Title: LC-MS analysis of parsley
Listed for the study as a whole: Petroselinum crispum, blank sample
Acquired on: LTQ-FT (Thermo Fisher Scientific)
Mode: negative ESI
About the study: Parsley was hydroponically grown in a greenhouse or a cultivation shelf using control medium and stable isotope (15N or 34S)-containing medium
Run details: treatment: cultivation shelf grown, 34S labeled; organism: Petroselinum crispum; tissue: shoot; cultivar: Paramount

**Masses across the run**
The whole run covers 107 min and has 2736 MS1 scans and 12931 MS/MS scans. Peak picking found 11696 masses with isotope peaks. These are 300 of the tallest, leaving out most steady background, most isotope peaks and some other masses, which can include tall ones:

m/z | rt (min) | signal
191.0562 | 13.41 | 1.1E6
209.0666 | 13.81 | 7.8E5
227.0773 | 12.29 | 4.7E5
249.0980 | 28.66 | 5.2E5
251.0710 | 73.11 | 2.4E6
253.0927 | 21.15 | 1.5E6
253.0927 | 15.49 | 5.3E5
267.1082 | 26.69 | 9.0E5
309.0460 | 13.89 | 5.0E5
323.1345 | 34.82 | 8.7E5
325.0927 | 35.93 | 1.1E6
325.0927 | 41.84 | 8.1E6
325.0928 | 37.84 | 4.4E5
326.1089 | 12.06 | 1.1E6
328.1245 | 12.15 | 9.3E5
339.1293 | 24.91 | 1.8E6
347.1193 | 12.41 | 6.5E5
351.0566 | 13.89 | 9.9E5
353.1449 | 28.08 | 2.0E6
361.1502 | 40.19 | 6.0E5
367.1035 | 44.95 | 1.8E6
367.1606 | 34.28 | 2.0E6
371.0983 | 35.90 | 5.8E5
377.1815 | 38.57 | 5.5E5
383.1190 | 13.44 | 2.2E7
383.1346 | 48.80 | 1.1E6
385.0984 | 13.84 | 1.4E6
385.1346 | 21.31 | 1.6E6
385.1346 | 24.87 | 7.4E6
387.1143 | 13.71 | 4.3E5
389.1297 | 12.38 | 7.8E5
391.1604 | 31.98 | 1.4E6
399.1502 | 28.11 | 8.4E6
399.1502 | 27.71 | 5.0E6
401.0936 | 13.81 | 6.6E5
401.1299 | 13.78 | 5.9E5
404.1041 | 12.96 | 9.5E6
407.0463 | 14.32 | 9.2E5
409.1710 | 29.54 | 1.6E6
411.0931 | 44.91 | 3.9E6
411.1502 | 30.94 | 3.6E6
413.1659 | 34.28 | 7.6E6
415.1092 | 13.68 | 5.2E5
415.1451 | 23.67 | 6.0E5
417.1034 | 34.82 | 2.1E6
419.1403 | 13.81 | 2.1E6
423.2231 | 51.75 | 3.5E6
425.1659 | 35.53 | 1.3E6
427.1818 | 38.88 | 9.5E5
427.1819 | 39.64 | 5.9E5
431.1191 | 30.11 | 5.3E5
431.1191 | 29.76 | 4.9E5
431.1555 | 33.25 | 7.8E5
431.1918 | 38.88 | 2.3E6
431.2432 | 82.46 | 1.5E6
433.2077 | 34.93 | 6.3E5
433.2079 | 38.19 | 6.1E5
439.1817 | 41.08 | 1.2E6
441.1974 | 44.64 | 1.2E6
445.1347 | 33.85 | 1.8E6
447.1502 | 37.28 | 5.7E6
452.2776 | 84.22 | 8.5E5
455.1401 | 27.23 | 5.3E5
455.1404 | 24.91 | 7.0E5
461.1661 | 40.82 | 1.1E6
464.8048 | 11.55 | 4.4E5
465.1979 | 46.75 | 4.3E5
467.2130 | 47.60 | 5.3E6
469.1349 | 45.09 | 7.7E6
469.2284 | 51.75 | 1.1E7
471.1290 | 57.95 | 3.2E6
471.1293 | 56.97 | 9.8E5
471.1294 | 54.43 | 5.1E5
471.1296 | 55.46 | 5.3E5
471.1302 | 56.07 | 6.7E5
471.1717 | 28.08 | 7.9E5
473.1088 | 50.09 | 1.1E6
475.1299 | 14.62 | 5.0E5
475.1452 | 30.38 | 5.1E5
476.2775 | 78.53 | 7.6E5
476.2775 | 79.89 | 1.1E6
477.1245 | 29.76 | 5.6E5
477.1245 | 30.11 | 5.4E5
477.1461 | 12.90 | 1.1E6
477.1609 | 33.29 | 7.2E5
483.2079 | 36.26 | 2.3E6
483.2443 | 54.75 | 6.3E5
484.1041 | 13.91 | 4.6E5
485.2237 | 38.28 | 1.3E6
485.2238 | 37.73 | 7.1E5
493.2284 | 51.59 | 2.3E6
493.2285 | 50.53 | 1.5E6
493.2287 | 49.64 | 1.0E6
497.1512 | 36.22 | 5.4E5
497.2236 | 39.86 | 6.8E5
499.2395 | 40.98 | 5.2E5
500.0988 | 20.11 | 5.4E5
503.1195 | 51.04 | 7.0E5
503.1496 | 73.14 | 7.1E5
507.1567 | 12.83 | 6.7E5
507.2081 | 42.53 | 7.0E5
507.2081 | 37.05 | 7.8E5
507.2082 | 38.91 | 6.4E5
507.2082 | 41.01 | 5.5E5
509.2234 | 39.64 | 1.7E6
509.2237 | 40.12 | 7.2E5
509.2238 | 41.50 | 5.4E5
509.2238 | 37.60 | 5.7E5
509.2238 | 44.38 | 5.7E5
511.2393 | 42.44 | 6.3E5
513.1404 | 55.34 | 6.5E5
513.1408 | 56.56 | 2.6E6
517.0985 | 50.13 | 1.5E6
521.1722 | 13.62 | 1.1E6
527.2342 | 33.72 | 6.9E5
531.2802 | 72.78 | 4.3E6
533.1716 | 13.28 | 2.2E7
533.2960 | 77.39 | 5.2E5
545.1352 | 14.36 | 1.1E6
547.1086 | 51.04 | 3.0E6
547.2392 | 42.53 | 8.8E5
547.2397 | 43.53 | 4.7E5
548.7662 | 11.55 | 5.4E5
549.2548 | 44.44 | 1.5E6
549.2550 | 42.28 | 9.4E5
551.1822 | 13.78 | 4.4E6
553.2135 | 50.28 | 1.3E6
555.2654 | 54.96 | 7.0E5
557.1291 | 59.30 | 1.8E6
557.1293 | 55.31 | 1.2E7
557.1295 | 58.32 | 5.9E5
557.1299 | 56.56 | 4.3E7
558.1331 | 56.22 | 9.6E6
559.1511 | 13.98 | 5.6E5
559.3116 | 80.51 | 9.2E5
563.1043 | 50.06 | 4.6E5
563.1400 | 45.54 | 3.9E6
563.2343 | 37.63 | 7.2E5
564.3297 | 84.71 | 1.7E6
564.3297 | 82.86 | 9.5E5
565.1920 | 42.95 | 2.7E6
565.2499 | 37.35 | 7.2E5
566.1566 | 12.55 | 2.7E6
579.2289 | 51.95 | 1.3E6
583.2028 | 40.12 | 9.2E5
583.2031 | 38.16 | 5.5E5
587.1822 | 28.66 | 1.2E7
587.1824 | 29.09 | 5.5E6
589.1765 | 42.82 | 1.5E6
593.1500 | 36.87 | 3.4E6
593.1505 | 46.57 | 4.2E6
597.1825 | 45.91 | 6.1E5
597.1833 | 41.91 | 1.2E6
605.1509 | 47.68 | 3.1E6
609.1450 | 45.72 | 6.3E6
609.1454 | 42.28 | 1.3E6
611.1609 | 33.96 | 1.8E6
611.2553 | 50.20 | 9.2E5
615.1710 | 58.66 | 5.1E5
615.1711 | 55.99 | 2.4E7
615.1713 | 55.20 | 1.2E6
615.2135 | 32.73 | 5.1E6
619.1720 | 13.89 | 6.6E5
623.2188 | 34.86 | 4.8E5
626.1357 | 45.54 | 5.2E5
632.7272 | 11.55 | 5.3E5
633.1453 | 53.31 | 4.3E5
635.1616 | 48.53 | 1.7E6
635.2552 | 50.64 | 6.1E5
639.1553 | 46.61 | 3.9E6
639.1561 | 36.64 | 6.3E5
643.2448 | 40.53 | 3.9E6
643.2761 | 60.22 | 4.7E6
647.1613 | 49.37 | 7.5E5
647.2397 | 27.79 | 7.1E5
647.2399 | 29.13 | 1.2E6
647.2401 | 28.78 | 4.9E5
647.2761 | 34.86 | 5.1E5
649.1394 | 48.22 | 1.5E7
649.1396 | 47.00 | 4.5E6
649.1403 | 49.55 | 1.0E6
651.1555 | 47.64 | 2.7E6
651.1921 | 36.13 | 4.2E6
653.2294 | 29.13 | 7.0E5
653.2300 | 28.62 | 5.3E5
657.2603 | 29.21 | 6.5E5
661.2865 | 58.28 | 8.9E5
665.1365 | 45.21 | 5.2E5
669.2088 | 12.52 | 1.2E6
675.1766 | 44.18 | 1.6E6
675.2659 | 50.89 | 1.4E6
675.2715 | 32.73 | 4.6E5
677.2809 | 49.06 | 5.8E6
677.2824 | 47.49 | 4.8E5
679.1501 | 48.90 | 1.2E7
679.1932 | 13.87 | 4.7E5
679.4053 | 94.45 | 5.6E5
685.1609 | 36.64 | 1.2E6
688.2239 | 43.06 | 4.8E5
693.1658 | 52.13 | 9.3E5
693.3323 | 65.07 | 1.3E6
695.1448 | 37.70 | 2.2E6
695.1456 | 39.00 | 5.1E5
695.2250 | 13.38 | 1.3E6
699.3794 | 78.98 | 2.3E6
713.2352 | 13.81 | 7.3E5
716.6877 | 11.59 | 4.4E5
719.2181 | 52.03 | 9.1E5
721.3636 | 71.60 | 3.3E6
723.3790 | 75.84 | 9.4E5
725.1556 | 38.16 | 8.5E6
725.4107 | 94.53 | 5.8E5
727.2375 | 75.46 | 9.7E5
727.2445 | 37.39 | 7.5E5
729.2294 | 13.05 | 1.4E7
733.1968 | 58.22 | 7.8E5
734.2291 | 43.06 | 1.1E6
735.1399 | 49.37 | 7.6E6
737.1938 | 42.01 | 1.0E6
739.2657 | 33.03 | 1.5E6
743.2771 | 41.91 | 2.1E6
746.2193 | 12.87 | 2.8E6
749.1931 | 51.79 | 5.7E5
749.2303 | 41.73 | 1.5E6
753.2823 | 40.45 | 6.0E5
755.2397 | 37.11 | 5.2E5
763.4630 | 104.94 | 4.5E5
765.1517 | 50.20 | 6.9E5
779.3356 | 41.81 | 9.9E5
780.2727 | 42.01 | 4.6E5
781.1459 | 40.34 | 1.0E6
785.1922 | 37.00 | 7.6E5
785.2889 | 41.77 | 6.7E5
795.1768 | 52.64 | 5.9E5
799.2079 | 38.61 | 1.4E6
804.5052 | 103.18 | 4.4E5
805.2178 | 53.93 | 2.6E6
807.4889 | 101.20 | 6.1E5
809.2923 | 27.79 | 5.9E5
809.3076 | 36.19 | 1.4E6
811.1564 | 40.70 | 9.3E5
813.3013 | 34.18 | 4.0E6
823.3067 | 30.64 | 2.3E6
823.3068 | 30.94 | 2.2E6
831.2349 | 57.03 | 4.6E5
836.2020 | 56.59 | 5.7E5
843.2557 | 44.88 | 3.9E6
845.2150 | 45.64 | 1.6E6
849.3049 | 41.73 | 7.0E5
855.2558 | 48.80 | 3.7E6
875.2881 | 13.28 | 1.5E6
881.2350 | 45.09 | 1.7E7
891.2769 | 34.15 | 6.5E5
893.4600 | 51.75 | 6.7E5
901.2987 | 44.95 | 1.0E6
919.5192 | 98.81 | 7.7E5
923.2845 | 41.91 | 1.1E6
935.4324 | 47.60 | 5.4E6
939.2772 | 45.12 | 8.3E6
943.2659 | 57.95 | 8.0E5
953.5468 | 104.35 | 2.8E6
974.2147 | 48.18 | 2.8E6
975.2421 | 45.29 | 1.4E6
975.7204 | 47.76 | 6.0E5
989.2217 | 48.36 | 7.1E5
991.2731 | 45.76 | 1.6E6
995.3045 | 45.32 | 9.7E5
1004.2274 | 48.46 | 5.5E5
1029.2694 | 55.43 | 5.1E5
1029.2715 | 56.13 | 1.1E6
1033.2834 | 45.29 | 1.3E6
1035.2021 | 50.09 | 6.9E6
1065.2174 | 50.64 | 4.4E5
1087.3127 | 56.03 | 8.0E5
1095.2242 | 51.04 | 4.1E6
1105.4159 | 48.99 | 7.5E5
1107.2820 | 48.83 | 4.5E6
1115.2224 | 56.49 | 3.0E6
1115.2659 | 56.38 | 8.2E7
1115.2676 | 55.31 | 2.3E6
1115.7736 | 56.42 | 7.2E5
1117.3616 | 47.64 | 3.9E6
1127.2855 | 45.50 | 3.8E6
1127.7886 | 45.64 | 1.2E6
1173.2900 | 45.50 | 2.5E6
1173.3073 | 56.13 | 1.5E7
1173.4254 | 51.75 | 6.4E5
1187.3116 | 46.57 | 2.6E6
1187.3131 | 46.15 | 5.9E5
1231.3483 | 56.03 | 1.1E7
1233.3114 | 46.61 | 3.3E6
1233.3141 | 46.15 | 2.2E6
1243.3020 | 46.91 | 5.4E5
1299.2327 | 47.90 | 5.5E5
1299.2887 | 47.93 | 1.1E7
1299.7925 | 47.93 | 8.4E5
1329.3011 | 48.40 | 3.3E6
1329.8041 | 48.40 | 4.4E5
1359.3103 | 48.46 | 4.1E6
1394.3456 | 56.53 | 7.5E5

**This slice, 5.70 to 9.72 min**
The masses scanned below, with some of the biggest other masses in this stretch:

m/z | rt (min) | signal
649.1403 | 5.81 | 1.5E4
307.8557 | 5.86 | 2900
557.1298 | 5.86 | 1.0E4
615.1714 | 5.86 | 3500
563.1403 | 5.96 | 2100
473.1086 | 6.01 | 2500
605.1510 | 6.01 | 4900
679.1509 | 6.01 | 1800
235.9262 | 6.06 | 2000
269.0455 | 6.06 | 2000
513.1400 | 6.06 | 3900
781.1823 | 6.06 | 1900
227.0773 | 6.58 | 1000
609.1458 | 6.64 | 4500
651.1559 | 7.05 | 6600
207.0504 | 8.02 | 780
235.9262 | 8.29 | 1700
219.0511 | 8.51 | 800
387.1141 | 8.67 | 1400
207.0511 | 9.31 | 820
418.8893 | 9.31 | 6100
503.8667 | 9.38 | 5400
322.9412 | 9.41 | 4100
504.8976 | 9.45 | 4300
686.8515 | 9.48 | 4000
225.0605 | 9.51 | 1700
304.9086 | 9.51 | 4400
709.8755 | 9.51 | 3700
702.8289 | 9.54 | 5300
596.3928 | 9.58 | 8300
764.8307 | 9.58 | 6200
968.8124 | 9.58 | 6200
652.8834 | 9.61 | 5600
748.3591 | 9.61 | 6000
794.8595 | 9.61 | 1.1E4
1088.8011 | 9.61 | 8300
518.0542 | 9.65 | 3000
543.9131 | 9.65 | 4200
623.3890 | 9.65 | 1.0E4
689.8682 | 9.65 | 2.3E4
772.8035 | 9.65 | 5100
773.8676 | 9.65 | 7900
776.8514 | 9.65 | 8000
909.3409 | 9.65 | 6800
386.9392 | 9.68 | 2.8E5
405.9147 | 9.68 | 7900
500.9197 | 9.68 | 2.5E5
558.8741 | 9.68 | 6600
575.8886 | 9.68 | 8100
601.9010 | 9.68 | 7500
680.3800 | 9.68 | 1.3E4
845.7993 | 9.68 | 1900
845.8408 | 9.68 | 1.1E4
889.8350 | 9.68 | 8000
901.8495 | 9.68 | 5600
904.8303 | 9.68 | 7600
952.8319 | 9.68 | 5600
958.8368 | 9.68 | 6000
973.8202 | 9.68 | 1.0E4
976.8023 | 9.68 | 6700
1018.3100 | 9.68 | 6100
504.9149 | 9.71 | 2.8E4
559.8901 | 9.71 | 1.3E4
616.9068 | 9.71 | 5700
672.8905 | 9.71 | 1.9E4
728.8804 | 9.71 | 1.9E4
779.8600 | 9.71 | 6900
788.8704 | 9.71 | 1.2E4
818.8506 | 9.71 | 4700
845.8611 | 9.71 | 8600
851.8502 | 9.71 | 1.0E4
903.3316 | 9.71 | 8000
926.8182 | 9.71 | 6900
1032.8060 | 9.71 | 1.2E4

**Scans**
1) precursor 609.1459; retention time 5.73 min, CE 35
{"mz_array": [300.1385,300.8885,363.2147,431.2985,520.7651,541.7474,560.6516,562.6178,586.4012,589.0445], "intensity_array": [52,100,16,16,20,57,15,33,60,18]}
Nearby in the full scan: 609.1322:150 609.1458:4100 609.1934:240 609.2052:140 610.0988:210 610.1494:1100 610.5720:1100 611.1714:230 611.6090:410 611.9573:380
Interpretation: Best ion formula, uncertain: C27H29O16-. Much of the strong signal is not assigned to this ion.

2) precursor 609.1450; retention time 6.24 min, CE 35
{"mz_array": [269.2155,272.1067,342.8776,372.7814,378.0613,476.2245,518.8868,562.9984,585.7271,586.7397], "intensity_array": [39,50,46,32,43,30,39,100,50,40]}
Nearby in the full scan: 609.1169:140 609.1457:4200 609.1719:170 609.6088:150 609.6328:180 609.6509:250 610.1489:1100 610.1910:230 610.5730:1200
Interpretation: Best ion formula, uncertain: C27H29O16-. Much of the strong signal is not assigned to this ion.

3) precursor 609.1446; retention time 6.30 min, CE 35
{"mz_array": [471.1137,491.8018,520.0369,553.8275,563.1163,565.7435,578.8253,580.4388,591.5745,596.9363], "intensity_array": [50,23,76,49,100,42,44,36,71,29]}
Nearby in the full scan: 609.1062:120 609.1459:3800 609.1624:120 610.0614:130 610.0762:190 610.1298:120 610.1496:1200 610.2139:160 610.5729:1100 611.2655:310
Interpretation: Best ion formula, uncertain: C27H29O16-. Much of the strong signal is not assigned to this ion.

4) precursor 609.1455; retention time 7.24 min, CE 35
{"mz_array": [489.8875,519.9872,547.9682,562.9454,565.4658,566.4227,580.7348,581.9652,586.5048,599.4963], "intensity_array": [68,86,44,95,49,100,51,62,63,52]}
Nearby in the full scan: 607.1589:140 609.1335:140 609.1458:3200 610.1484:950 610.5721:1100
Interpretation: The ion is C27H29O16-. Much of the strong signal is not assigned to this ion.

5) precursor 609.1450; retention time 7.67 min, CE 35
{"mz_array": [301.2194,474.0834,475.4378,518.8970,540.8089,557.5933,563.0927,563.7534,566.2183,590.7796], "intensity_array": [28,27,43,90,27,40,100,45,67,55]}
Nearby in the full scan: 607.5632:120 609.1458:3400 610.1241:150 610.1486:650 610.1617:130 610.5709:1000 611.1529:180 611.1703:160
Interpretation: Best ion formula, uncertain: C27H29O16-. A better scan would help confirm this. Much of the strong signal is not assigned to this ion.

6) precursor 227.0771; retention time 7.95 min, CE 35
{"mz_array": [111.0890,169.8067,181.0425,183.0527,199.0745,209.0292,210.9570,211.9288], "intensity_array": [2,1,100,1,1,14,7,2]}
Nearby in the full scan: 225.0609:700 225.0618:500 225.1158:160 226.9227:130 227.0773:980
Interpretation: Best ion formula, uncertain: C7H15O8-. This ion alone may not settle the call. Much of the strong signal is not assigned to this ion.

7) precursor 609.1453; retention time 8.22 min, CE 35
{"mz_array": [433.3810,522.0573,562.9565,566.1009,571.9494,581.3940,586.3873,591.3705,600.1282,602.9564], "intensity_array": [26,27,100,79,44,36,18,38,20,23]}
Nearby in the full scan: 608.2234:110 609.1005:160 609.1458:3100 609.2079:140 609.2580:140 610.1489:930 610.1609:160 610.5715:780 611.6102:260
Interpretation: The ion is C27H29O16-. Much of the strong signal is not assigned to this ion.

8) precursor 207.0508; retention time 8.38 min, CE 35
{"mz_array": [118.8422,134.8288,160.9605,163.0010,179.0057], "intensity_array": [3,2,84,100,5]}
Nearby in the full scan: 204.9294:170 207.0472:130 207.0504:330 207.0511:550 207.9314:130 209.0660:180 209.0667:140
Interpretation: The ion is C7H11O7-. A better scan would help confirm this. Much of the strong signal is not assigned to this ion.

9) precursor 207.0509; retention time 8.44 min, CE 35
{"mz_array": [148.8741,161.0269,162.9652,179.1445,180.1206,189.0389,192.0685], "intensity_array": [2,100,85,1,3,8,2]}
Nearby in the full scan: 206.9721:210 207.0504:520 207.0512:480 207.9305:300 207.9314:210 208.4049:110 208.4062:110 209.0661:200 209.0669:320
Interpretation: Best ion formula, uncertain: C7H11O7-. Much of the strong signal is not assigned to this ion. The spectrum may be mixed.

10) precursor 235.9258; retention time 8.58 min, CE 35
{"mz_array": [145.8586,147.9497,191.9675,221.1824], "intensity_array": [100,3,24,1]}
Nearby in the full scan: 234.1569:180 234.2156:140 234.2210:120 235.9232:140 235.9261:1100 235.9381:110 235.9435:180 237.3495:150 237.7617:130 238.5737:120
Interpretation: Reads as inorganic or metal-containing ion. Confidence 0.65.

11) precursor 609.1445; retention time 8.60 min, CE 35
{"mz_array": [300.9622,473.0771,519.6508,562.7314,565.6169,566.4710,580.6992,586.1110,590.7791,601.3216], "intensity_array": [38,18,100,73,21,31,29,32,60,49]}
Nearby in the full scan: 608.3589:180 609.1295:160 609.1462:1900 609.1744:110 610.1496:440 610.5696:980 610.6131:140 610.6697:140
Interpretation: Best ion formula, uncertain: C27H29O16-. A better scan would help confirm this. Much of the strong signal is not assigned to this ion.

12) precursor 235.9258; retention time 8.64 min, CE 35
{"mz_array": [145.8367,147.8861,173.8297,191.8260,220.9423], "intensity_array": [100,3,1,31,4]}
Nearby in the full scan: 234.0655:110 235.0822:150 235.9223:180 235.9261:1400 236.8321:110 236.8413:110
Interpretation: Reads as inorganic or metal-containing ion. Confidence 0.65.

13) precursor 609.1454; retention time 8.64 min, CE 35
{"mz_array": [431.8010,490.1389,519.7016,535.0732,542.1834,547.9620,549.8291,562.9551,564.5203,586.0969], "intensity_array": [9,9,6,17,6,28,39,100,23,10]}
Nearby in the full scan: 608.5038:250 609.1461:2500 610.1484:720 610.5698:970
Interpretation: Best ion formula, uncertain: C27H29O16-. Much of the strong signal is not assigned to this ion.

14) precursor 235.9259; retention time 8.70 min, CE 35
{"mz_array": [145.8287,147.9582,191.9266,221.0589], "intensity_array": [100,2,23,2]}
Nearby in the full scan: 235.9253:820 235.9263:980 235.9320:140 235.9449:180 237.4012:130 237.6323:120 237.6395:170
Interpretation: Reads as inorganic or metal-containing ion. Confidence 0.65. The spectrum may be mixed.

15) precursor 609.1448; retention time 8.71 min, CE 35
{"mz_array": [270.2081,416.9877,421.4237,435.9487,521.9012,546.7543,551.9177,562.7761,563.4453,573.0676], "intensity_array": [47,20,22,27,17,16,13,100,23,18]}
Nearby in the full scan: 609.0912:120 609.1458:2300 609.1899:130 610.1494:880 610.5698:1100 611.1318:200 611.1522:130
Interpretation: Best ion formula, uncertain: C27H29O16-. A better scan would help confirm this. Much of the strong signal is not assigned to this ion.

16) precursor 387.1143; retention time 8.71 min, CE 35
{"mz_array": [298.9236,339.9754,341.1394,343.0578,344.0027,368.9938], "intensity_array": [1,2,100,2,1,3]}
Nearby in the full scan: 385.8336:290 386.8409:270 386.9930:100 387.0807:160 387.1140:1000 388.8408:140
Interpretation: Formula only (level 4): ion C21H18F3N2S-; adduct uncertain.
Assigned peaks:
341.1394 = C21H18F3N-•

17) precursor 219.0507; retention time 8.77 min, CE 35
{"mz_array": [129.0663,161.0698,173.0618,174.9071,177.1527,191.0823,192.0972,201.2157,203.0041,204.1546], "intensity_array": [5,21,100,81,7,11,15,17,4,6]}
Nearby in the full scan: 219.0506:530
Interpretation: Best ion formula, uncertain: C8H11O7-. Much of the strong signal is not assigned to this ion.

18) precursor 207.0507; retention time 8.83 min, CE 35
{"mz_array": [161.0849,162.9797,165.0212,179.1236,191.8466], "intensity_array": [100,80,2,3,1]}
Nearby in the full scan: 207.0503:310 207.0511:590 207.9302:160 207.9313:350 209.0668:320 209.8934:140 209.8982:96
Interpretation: Best ion formula, uncertain: C7H11O7-. A better scan would help confirm this. Much of the strong signal is not assigned to this ion.

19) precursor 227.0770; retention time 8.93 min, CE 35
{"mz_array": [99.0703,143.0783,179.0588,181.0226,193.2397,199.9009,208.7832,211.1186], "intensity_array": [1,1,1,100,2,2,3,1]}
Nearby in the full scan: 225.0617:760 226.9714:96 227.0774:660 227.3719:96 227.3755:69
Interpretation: Best ion formula, uncertain: C7H15O8-. This ion alone may not settle the call. Much of the strong signal is not assigned to this ion.

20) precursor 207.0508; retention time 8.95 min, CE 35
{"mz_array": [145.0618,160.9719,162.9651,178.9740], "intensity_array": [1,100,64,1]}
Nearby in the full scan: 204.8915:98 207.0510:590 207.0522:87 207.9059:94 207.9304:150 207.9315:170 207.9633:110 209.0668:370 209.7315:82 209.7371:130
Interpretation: Best ion formula, uncertain: C7H11O7-. A better scan would help confirm this. Much of the strong signal is not assigned to this ion.

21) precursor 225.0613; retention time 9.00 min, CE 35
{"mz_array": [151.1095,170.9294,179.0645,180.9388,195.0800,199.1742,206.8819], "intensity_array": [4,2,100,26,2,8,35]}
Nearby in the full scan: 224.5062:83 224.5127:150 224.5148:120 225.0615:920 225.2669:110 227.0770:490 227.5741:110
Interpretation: Best ion formula, uncertain: C7H13O8-. This ion alone may not settle the call. Much of the strong signal is not assigned to this ion.

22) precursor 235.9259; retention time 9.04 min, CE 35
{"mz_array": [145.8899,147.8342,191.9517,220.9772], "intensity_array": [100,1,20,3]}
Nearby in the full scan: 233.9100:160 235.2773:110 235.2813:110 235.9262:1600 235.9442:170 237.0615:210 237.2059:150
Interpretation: Reads as inorganic or metal-containing ion. Confidence 0.65.

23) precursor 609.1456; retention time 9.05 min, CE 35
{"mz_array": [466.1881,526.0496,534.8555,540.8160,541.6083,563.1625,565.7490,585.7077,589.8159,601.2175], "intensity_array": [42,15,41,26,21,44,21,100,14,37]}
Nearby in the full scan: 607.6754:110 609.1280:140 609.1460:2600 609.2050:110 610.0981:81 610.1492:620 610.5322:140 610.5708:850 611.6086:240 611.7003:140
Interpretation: Best ion formula, uncertain: C27H29O16-. Much of the strong signal is not assigned to this ion.

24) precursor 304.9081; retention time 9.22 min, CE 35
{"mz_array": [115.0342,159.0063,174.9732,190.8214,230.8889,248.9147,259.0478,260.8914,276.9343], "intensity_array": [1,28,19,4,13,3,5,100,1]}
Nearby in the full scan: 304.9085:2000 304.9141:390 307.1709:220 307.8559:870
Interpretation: Reads as inorganic or metal-containing ion. Confidence 0.65.

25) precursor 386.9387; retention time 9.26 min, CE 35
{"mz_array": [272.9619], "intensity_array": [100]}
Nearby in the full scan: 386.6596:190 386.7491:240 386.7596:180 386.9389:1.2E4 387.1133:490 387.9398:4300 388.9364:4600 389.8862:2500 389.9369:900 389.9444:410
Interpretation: Reads as inorganic or metal-containing ion. A better scan would help confirm this. Confidence 0.78.

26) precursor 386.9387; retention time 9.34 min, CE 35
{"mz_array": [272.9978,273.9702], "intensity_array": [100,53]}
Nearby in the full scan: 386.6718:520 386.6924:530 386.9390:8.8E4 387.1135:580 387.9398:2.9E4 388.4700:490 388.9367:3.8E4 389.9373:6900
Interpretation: Reads as inorganic or metal-containing ion. A better scan would help confirm this. Confidence 0.78.

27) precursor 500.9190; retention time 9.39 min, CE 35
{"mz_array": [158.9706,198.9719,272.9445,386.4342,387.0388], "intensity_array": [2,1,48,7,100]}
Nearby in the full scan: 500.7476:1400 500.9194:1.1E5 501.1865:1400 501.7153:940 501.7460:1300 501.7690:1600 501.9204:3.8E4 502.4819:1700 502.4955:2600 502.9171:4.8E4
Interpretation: Reads as inorganic or metal-containing ion. A better scan would help confirm this. Confidence 0.78.

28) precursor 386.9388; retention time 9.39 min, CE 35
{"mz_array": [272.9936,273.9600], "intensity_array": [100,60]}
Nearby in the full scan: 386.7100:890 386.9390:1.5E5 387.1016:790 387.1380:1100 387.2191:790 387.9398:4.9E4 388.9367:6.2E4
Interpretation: Reads as inorganic or metal-containing ion. A better scan would help confirm this. Confidence 0.78.

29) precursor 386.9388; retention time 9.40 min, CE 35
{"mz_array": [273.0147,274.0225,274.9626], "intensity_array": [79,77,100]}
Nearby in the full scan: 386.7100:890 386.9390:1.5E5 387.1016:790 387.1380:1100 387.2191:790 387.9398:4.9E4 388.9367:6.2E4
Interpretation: Reads as inorganic or metal-containing ion. A better scan would help confirm this. Confidence 0.78.

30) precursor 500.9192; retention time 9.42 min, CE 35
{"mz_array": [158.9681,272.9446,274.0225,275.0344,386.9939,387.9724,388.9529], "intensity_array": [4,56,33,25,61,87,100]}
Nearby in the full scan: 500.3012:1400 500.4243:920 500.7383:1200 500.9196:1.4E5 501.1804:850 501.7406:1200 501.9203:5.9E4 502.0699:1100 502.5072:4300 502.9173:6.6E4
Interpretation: Reads as inorganic or metal-containing ion. Confidence 0.65.

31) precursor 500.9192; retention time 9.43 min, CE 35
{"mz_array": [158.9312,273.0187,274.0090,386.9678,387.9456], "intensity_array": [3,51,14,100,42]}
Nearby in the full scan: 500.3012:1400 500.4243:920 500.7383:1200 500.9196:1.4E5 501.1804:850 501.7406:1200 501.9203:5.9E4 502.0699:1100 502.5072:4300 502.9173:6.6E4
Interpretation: Reads as inorganic or metal-containing ion. Confidence 0.65.

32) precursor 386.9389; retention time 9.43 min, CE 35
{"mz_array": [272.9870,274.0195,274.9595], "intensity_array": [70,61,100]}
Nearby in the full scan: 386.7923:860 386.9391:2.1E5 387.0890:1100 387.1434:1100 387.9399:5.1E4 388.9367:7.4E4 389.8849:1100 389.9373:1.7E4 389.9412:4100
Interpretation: Reads as inorganic or metal-containing ion. Confidence 0.80.

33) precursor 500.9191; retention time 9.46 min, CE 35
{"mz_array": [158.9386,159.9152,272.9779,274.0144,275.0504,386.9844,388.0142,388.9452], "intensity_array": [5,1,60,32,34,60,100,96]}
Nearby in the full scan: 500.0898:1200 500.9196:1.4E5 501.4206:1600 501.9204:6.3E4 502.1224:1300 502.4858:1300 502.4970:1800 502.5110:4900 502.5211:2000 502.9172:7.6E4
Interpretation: Reads as inorganic or metal-containing ion. A better scan would help confirm this. Confidence 0.78.

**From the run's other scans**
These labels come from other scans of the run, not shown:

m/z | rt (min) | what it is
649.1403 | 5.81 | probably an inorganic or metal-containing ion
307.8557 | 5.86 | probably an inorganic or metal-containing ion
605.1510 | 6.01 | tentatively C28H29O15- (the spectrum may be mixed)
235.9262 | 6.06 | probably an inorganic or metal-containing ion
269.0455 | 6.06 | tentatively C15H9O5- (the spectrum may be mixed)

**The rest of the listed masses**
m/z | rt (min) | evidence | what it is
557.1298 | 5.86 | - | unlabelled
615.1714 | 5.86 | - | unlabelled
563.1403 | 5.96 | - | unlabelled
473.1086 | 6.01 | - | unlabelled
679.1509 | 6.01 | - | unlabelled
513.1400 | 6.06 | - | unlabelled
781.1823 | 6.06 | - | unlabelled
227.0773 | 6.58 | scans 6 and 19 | tentatively C7H15O8- (the spectrum may be mixed)
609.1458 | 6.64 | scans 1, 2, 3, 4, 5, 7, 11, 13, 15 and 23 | tentatively C27H29O16- (the spectrum may be mixed)
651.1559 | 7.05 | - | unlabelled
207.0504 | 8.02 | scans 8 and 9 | probably C7H11O7- (the spectrum may be mixed)
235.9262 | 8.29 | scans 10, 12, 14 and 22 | probably an inorganic or metal-containing ion
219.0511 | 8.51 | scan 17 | tentatively C8H11O7- (the spectrum may be mixed)
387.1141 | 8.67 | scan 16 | C21H18F3N2S-
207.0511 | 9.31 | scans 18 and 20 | tentatively C7H11O7- (the spectrum may be mixed)
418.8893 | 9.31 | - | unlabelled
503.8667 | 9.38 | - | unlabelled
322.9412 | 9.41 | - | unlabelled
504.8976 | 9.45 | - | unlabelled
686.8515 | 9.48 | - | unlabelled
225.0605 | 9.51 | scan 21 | tentatively C7H13O8- (the spectrum may be mixed)
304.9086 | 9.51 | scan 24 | probably an inorganic or metal-containing ion
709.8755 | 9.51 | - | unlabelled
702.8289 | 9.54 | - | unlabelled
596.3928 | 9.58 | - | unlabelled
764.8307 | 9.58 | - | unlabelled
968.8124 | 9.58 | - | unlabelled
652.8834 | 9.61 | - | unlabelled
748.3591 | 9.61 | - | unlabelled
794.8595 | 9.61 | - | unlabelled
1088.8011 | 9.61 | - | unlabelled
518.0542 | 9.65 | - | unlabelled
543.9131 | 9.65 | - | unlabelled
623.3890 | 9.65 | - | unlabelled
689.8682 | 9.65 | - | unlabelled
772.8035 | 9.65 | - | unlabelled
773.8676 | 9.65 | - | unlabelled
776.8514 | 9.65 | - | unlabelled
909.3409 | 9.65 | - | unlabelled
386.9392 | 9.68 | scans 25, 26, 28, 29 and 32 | probably an inorganic or metal-containing ion
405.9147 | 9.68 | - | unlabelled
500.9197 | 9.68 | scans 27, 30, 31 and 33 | probably an inorganic or metal-containing ion
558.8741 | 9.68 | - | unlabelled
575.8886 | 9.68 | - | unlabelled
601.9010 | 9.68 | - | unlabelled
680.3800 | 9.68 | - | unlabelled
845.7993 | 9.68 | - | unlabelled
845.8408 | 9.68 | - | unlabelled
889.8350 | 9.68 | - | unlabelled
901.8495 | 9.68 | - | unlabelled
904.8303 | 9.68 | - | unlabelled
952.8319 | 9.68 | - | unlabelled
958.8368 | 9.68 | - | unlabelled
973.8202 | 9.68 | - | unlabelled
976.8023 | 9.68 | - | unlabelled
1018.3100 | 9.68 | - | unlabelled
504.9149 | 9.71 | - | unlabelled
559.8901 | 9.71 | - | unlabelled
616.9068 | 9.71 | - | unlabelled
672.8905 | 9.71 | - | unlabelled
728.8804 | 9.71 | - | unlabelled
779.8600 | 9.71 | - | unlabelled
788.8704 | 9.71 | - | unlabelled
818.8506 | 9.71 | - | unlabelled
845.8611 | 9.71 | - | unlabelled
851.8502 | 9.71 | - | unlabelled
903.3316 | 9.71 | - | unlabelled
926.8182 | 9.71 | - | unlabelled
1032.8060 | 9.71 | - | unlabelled